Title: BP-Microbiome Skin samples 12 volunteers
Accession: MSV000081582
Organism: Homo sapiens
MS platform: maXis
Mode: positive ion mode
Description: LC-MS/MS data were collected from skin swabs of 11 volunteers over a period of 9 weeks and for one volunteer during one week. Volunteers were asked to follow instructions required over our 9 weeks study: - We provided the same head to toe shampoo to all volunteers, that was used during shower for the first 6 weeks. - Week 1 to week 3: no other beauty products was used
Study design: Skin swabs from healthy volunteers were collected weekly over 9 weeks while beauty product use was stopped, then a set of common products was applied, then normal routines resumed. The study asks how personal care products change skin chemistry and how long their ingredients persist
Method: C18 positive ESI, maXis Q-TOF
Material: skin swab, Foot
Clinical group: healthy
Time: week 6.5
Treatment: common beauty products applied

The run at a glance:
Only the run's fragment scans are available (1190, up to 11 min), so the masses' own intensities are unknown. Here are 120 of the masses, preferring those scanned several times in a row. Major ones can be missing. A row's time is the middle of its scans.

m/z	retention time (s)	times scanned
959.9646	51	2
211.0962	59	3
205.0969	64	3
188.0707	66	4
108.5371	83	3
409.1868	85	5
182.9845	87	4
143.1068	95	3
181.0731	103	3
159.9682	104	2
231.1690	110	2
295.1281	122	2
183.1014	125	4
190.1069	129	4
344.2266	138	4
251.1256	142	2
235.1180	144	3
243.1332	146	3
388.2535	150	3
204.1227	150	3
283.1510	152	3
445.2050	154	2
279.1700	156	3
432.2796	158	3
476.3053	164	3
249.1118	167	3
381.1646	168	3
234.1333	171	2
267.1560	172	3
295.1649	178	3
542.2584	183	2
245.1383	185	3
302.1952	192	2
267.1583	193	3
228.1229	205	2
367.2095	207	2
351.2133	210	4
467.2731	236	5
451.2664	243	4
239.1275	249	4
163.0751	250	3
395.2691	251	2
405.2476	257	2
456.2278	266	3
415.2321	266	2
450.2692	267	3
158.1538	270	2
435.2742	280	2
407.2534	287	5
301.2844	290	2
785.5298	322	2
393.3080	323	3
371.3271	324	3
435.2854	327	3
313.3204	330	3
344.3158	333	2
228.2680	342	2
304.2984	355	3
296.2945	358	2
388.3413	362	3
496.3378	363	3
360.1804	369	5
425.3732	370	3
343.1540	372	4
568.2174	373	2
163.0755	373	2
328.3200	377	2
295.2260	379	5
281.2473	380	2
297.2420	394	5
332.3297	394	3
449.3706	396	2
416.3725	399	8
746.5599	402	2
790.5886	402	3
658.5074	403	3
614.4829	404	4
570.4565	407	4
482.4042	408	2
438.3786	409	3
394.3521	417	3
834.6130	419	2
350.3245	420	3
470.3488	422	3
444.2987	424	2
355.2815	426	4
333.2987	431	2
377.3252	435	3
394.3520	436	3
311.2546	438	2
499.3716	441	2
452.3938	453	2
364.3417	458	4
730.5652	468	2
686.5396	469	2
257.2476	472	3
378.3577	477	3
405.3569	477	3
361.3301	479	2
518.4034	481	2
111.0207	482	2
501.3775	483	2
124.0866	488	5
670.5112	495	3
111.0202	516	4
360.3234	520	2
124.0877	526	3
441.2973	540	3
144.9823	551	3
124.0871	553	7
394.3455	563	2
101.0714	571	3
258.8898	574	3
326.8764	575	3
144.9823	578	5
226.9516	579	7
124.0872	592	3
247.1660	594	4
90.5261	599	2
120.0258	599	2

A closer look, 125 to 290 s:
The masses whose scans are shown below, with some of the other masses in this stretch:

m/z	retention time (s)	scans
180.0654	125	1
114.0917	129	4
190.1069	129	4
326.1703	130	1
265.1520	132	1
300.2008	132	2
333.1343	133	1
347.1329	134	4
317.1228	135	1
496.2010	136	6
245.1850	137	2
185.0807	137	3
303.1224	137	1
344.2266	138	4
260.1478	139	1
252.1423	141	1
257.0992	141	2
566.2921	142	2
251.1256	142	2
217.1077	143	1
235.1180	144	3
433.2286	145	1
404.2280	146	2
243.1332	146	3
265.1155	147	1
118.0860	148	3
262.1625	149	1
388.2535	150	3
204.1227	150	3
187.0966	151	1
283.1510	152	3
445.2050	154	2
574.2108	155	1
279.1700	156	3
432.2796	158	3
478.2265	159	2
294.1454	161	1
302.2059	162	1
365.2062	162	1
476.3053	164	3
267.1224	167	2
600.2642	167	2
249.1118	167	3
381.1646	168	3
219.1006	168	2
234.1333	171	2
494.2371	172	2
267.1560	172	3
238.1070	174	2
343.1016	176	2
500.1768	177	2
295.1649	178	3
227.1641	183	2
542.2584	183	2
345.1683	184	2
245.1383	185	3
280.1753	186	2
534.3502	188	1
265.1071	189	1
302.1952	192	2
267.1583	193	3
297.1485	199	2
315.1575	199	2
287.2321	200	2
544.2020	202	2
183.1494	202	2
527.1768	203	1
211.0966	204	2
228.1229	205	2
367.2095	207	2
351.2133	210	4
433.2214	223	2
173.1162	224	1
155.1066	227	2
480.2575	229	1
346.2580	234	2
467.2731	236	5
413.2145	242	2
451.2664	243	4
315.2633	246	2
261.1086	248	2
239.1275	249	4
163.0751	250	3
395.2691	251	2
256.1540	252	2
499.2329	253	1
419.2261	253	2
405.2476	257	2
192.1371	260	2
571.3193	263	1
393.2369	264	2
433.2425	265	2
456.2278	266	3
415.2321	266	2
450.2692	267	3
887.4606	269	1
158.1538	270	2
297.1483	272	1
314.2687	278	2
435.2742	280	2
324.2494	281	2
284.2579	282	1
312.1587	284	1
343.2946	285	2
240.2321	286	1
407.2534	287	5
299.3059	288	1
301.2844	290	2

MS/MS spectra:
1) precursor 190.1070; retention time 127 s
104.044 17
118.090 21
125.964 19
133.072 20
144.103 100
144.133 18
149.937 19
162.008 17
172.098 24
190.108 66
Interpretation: Ion formula C8H16NO4+; adduct and structure open.

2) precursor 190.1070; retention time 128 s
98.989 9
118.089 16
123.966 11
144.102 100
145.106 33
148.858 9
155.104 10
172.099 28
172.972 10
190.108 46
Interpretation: Tentative composition C8H16NO4+.

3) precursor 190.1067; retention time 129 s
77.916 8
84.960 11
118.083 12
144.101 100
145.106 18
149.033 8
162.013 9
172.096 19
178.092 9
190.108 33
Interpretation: Ion formula C8H16NO4+; adduct and structure open. Class: Carboxylic acids and derivatives. This scan alone may not settle the call.
Assigned peaks:
190.108 precursor
172.096 C8H14NO3+ (H2O lost)
144.101 C7H14NO2+ (CH2O2 lost)

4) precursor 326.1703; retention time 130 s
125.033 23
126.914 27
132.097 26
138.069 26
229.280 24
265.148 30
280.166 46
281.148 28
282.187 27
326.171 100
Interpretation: Tentative composition C15H24N3O5+. This scan alone may not settle the call.

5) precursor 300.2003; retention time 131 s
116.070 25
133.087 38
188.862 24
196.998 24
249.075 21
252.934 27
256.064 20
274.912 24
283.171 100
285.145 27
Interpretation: Ion formula C12H30NO7+; adduct and structure open. This scan alone may not settle the call. Much of the strong signal is not assigned to this ion.

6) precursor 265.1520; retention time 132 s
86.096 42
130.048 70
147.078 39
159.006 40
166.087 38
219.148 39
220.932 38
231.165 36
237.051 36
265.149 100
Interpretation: Precursor loses H2S to 231.165. Low-mass fragments fit 86.096 C5H12N+.

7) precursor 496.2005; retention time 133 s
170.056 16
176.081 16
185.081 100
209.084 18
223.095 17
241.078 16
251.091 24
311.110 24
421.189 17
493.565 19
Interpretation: C20H34NO13+; most likely C20H30O13 as [M+NH4]+. No structure assigned. This scan alone may not settle the call.
Assigned peaks:
251.091 C13H15O5+
223.095 C12H15O4+
185.081 C9H13O4+
Structure candidates for C20H30O13 [M+NH4]+, most likely first:
COc1cc(OC2OC(COC3OCC(O)C(O)C3O)C(O)C(O)C2O)cc(OC)c1OC (0.08)
Kelampayoside A, COc1cc(OC2OC(COC3OCC(O)(CO)C3O)C(O)C(O)C2O)cc(OC)c1OC (0.05)
not listed (0.87)

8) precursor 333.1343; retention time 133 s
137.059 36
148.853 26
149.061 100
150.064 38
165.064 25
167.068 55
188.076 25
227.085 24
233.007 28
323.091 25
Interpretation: Tentative composition C18H21O6+. This scan alone may not settle the call. Much of the strong signal is not assigned to this ion.

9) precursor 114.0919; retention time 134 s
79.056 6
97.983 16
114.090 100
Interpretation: Ion formula C6H12NO+; adduct and structure open. This scan alone may not settle the call.

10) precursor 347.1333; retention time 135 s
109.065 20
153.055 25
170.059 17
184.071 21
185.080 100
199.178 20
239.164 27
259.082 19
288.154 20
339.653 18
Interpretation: Tentative composition C15H23O9+. Much of the strong signal is not assigned to this ion.

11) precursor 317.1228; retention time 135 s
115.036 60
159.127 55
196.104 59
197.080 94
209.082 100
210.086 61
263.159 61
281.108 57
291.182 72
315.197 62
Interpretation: No annotation.

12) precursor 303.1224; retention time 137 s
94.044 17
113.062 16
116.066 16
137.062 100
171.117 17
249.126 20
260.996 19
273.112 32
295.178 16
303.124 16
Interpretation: Tentative composition C17H19O5+. This scan alone may not settle the call. Much of the strong signal is not assigned to this ion.

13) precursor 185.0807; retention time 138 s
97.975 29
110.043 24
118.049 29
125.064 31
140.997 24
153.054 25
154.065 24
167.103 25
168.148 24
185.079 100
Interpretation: Tentative composition C9H13O4+. This scan alone may not settle the call. Much of the strong signal is not assigned to this ion.

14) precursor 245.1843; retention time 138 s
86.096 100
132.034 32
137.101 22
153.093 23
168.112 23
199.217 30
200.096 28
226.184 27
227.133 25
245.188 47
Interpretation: Tentative composition C12H25N2O3+. This scan alone may not settle the call. Much of the strong signal is not assigned to this ion.

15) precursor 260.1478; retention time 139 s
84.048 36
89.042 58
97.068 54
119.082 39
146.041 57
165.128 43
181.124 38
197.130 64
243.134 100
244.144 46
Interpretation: Tentative composition C12H22NO5+. This spectrum alone may not be enough to confirm it. Much of the strong signal is not assigned to this ion.

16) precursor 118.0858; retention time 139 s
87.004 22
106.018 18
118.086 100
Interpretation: Ion formula C5H12NO2+; adduct and structure open. This scan alone may not settle the call.

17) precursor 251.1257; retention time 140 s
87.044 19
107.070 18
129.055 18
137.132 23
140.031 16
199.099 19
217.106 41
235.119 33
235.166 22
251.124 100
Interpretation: Tentative composition C12H20NaO4+. This scan alone may not settle the call. Much of the strong signal is not assigned to this ion.

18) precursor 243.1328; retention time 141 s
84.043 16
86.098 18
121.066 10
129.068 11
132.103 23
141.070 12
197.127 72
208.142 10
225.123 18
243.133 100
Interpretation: C11H19N2O4+; most likely C11H18N2O4 as [M+H]+. No structure assigned. Class: Carboxylic acids and derivatives.
Assigned peaks:
243.133 precursor
225.123 C11H17N2O3+ (H2O lost)
197.127 C10H17N2O2+ (CH2O2 lost)
132.103 C6H14NO2+ (C5H5NO2 lost)
86.098 C5H12N+ (C6H7NO4 lost)
84.043 C4H6NO+ (C7H13NO3 lost)
Structure candidates for C11H18N2O4 [M+H]+, most likely first:
Pyroglutamylleucine, CC(C)CC(NC(=O)C1CCC(=O)N1)C(=O)O (0.31)
PyroglutamylIsoleucine, CCC(C)C(NC(=O)C1CCC(=O)N1)C(=O)O (0.21)
2-[(5-oxopyrrolidine-2-carbonyl)amino]hexanoic acid, CCCCC(NC(=O)C1CCC(=O)N1)C(=O)O (0.08)
not listed (0.40)

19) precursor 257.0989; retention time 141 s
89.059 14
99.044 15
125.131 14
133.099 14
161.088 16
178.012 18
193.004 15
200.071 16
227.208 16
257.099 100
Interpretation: Ion formula C10H18NaO6+; adduct and structure open. Another ion of the same compound would help confirm this.

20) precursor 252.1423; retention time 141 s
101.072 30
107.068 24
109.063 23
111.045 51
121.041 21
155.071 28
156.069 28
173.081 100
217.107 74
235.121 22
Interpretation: Tentative composition C10H22NO6+. Another ion of the same compound would help confirm this.

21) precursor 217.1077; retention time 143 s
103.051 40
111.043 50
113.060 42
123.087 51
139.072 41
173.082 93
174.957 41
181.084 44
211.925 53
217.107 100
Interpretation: Tentative composition C10H17O5+. Another ion of the same compound would help confirm this. Much of the strong signal is not assigned to this ion.

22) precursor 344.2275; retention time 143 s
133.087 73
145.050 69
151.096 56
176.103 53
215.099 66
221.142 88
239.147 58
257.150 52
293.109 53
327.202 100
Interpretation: Ion formula C14H34NO8+; adduct and structure open. This scan alone may not settle the call.

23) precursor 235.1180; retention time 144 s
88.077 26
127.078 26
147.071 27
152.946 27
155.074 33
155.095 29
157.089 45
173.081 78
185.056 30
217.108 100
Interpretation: Ion formula C10H19O6+; adduct and structure open. This scan alone may not settle the call. Much of the strong signal is not assigned to this ion.

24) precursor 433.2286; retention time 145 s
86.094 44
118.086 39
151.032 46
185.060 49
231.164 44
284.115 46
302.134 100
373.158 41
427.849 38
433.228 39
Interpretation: Tentative composition C18H33N4O8+. This spectrum alone may not be enough to confirm it.

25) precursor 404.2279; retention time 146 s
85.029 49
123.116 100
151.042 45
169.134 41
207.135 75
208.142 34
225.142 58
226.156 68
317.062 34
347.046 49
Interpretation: Tentative composition C19H34NO8+. This scan alone may not settle the call.

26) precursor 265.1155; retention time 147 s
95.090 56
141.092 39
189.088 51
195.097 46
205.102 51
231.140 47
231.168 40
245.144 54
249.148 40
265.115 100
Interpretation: Appears at about the same time as scan 18, and together they fit one molecule, C11H18N2O4, as [M+H]+ there and [M+Na]+ here. The ion is then C11H18N2NaO4+.

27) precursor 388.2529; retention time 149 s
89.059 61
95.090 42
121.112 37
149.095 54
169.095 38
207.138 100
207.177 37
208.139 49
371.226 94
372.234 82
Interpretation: Precursor loses NH3 to 371.226. Low-mass fragments fit 89.059 C4H9O2+.

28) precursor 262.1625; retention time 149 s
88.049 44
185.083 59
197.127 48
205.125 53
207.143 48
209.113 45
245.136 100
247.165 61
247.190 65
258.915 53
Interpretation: Precursor loses NH3 to 245.136.

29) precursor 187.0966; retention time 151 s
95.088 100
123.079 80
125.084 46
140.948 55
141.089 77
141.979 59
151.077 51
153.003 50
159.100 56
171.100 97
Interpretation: C9H15O4+; most likely C9H14O4 as [M+H]+. No structure assigned.

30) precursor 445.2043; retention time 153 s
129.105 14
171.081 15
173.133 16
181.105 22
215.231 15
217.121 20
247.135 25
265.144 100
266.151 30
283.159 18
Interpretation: Tentative composition C21H33O10+.

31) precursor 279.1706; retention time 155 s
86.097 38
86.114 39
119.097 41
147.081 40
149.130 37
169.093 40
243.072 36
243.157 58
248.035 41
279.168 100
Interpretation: Tentative composition C15H23N2O3+. This scan alone may not settle the call. Much of the strong signal is not assigned to this ion.

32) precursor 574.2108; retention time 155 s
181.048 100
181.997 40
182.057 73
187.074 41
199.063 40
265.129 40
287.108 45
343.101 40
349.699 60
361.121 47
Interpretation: Tentative composition C25H36NO14+. This scan alone may not settle the call.
Assigned peaks:
343.101 C15H19O9+
287.108 C20H15O2+
265.129 C11H21O7+
187.074 C12H11O2+

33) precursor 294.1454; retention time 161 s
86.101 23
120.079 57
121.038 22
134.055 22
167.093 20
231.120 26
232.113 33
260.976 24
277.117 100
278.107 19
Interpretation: Tentative composition C14H20N3O4+.

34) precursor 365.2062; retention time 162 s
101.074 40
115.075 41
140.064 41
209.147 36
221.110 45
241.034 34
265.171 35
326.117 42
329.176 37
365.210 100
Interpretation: No confident match or formula.

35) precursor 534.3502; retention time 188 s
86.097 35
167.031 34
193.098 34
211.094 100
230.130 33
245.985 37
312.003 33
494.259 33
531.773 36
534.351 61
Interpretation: Low-mass fragments fit 86.097 C5H12N+.

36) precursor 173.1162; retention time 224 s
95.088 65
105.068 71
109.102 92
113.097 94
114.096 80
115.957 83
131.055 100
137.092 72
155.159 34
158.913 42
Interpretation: Tentative composition C9H17O3+. Another ion of the same compound would help confirm this.

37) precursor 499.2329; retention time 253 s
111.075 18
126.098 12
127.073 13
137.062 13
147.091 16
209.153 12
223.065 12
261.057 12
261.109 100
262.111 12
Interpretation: Tentative composition C26H36NaO8+. Another ion of the same compound would help confirm this.
Assigned peaks:
261.109 C13H18NaO4+
261.057 C8H14NaO8+
209.153 C13H21O2+
127.073 C5H12NaO2+

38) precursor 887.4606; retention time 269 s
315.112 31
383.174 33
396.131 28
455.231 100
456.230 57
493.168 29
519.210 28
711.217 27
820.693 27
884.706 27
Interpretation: Tentative composition C42H72NaO18+.
Assigned peaks:
519.210 C23H35O13+
493.168 C22H30NaO11+

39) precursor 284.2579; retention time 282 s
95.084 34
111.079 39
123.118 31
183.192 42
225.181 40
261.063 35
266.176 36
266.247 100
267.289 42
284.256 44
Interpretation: Tentative composition C17H34NO2+.

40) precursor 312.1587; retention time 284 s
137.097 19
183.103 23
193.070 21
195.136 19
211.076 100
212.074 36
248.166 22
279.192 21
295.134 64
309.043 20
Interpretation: Tentative composition C19H22NO3+.

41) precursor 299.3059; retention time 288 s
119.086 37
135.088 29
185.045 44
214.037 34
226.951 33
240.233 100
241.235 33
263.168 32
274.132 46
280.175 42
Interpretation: Precursor loses C3H9N to 240.233.

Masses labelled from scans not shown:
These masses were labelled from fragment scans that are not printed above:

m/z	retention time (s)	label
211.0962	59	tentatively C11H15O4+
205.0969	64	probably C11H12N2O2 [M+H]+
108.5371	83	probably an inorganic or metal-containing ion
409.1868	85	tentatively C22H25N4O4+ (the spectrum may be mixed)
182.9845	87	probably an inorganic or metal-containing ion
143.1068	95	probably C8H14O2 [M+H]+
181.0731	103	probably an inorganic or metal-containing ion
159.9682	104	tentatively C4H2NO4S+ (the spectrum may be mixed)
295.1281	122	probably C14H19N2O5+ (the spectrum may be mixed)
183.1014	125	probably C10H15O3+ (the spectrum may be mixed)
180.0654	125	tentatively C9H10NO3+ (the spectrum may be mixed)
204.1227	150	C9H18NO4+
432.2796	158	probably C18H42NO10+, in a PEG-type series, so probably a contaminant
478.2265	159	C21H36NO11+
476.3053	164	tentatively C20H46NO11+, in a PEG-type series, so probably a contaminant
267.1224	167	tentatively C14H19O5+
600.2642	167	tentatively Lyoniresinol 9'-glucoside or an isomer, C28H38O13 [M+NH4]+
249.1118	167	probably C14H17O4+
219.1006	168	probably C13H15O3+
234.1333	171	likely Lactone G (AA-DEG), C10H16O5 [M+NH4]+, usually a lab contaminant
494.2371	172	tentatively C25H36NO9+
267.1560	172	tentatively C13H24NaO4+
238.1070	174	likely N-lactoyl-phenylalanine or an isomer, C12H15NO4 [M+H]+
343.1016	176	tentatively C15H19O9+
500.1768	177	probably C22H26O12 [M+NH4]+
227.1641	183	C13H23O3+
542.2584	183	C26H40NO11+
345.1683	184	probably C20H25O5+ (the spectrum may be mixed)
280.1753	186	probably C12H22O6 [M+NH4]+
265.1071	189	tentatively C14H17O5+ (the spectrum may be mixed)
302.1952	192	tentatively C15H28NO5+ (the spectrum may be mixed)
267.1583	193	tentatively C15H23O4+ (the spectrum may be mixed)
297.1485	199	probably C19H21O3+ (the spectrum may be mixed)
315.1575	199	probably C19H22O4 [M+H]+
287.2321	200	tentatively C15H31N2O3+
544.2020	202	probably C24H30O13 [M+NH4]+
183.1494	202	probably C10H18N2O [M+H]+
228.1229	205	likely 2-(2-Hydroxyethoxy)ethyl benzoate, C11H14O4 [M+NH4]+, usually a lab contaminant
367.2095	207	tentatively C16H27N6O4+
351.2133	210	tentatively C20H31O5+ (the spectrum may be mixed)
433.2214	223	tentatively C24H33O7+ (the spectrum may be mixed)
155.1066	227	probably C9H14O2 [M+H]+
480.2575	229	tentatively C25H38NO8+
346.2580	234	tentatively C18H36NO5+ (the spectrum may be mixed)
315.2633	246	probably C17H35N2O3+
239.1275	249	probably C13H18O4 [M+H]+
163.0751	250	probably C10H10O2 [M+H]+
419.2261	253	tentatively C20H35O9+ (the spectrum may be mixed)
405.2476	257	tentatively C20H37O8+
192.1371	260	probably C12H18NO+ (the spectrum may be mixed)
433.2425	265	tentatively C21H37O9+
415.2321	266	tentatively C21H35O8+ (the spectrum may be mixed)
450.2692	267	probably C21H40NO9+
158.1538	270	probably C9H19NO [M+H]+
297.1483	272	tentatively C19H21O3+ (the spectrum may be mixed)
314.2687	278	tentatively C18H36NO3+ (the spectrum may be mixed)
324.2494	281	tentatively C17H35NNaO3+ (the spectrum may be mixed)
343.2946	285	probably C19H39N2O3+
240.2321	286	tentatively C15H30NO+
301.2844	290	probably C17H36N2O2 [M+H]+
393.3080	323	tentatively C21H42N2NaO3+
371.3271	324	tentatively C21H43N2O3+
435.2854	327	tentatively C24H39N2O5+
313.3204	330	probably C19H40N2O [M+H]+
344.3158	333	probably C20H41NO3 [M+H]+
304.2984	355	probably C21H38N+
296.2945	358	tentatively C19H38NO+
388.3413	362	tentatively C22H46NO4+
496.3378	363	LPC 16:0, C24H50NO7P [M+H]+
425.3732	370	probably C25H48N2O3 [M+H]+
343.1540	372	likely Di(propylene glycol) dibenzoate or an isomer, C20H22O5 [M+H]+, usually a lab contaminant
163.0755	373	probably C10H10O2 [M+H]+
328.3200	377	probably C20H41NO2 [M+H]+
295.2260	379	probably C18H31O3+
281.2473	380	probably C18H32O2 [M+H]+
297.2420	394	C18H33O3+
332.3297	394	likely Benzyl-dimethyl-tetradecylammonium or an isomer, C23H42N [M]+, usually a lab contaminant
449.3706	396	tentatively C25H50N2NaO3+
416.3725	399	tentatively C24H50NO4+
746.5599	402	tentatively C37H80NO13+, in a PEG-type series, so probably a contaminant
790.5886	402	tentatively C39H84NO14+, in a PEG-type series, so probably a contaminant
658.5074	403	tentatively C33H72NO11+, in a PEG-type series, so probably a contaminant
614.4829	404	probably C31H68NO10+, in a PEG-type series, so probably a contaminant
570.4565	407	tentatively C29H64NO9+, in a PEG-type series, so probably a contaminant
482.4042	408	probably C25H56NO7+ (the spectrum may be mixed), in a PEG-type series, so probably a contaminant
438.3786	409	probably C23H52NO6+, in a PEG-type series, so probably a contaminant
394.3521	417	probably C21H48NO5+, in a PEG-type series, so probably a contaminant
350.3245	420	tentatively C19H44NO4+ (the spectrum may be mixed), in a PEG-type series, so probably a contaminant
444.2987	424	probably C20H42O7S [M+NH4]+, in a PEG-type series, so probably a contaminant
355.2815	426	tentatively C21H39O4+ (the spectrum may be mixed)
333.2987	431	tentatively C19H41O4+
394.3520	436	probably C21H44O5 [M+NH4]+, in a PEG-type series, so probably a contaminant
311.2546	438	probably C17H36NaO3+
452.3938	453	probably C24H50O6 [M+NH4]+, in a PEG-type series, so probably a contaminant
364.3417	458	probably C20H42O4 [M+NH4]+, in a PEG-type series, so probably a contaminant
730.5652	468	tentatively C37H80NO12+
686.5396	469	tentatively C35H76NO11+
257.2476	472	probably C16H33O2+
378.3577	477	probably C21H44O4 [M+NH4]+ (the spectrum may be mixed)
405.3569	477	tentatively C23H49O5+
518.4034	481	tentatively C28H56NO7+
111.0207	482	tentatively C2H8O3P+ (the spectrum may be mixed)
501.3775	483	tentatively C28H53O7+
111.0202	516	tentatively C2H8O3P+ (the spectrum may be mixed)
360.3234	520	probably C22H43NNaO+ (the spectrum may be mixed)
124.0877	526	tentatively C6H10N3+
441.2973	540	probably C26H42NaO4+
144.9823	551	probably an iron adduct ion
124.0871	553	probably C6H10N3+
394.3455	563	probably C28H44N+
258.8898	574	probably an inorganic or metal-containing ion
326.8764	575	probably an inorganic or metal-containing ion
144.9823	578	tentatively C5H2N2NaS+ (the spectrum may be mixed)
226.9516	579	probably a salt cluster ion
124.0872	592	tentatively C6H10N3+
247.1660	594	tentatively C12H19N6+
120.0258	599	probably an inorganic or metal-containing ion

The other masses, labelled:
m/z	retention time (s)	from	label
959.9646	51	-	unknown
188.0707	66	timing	probably [M+H-NH3]+ of the molecule that gives 205.0969 (C11H12N2O2)
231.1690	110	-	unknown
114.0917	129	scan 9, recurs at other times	probably C6H12NO+ (perhaps background, or a peak's tail)
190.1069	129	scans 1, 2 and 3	probably C8H16NO4+
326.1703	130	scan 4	tentatively C15H24N3O5+
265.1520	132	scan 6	unknown
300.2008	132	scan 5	probably C12H30NO7+ (the spectrum may be mixed), in a PEG-type series, so probably a contaminant
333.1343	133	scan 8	tentatively C18H21O6+ (the spectrum may be mixed)
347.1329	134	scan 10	tentatively C15H23O9+ (the spectrum may be mixed)
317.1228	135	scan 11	unknown
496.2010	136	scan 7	probably C20H30O13 [M+NH4]+
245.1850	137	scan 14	tentatively C12H25N2O3+ (the spectrum may be mixed)
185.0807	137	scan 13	tentatively C9H13O4+ (the spectrum may be mixed)
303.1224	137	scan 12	tentatively C17H19O5+ (the spectrum may be mixed)
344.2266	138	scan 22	probably C14H34NO8+, in a PEG-type series, so probably a contaminant
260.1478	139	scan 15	tentatively C12H22NO5+ (the spectrum may be mixed)
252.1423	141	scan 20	tentatively C10H22NO6+
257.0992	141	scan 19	probably C10H18NaO6+
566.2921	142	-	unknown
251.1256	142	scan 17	tentatively C12H20NaO4+ (the spectrum may be mixed)
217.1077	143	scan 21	tentatively C10H17O5+ (the spectrum may be mixed)
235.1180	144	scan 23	probably C10H19O6+ (the spectrum may be mixed)
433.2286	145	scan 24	tentatively C18H33N4O8+
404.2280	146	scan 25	tentatively C19H34NO8+
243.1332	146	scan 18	probably C11H18N2O4 [M+H]+
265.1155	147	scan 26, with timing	probably [M+Na]+ of the molecule that gives 243.1332 (C11H18N2O4)
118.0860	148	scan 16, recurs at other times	probably C5H12NO2+ (perhaps background, or a peak's tail)
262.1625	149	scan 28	unknown
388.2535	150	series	probably a PEG-type polymer or detergent, in a series with steps of C2H4O
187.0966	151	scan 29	probably C9H14O4 [M+H]+
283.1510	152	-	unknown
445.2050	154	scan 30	tentatively C21H33O10+
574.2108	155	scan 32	tentatively C25H36NO14+
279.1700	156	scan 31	tentatively C15H23N2O3+ (the spectrum may be mixed)
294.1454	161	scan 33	tentatively C14H20N3O4+
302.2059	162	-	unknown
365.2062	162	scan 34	unknown
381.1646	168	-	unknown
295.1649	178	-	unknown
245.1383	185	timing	probably [M+H-H2O]+ of the molecule that gives 280.1753 (C12H22O6)
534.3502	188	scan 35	unknown
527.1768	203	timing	probably [M+H]+ of the molecule that gives 544.2020 (C24H30O13)
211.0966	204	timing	probably [M+H]+ of the molecule that gives 228.1229 (likely 2-(2-Hydroxyethoxy)ethyl benzoate), usually a lab contaminant
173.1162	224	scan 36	tentatively C9H17O3+
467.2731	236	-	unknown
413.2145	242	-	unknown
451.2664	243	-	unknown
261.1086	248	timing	probably [M+Na]+ of the molecule that gives 239.1275 (C13H18O4)
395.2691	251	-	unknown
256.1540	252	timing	probably [M+NH4]+ of the molecule that gives 239.1275 (C13H18O4)
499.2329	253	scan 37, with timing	probably [2M+Na]+ of the molecule that gives 239.1275 (C13H18O4)
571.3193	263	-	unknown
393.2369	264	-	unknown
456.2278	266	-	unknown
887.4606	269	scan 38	tentatively C42H72NaO18+
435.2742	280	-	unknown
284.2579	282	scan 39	tentatively C17H34NO2+
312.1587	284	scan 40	tentatively C19H22NO3+
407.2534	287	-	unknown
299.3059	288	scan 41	unknown
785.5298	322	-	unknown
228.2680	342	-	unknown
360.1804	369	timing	probably [M+NH4]+ of the molecule that gives 343.1540 (likely Di(propylene glycol) dibenzoate or an isomer), usually a lab contaminant
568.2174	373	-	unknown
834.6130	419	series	probably a PEG-type polymer or detergent, in a series with steps of C2H4O
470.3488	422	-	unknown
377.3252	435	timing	probably [M+H]+ of the molecule that gives 394.3520 (C21H44O5), in a PEG-type series, so probably a contaminant
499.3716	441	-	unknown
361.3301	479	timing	probably [M+H]+ of the molecule that gives 378.3577 (C21H44O4)
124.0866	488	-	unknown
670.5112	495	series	probably a PEG-type polymer or detergent, in a series with steps of C2H4O
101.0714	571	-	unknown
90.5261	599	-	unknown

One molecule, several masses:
- At 64 s, 2 masses probably come from one molecule, C11H12N2O2: 205.0969 [M+H]+ and 188.0707 [M+H-NH3]+.
- At 146 s, 2 masses probably come from one molecule, C11H18N2O4: 243.1332 [M+H]+ and 265.1155 [M+Na]+.
- At 186 s, 2 masses probably come from one molecule, C12H22O6: 280.1753 [M+NH4]+ and 245.1383 [M+H-H2O]+.
- At 202 s, 2 masses probably come from one molecule, C24H30O13: 544.2020 [M+NH4]+ and 527.1768 [M+H]+.
- At 205 s, 2 masses probably come from one molecule, likely 2-(2-Hydroxyethoxy)ethyl benzoate (C11H14O4), usually a lab contaminant: 228.1229 [M+NH4]+ and 211.0966 [M+H]+.
- At 249 s, 4 masses probably come from one molecule, C13H18O4: 239.1275 [M+H]+, 261.1086 [M+Na]+, 256.1540 [M+NH4]+ and 499.2329 [2M+Na]+.
- At 372 s, 2 masses probably come from one molecule, likely Di(propylene glycol) dibenzoate or an isomer (C20H22O5), usually a lab contaminant: 343.1540 [M+H]+ and 360.1804 [M+NH4]+.
- At 436 s, 2 masses probably come from one molecule, C21H44O5, in a PEG-type series, so probably a contaminant: 394.3520 [M+NH4]+ and 377.3252 [M+H]+.
- At 477 s, 2 masses probably come from one molecule, C21H44O4: 378.3577 [M+NH4]+ and 361.3301 [M+H]+.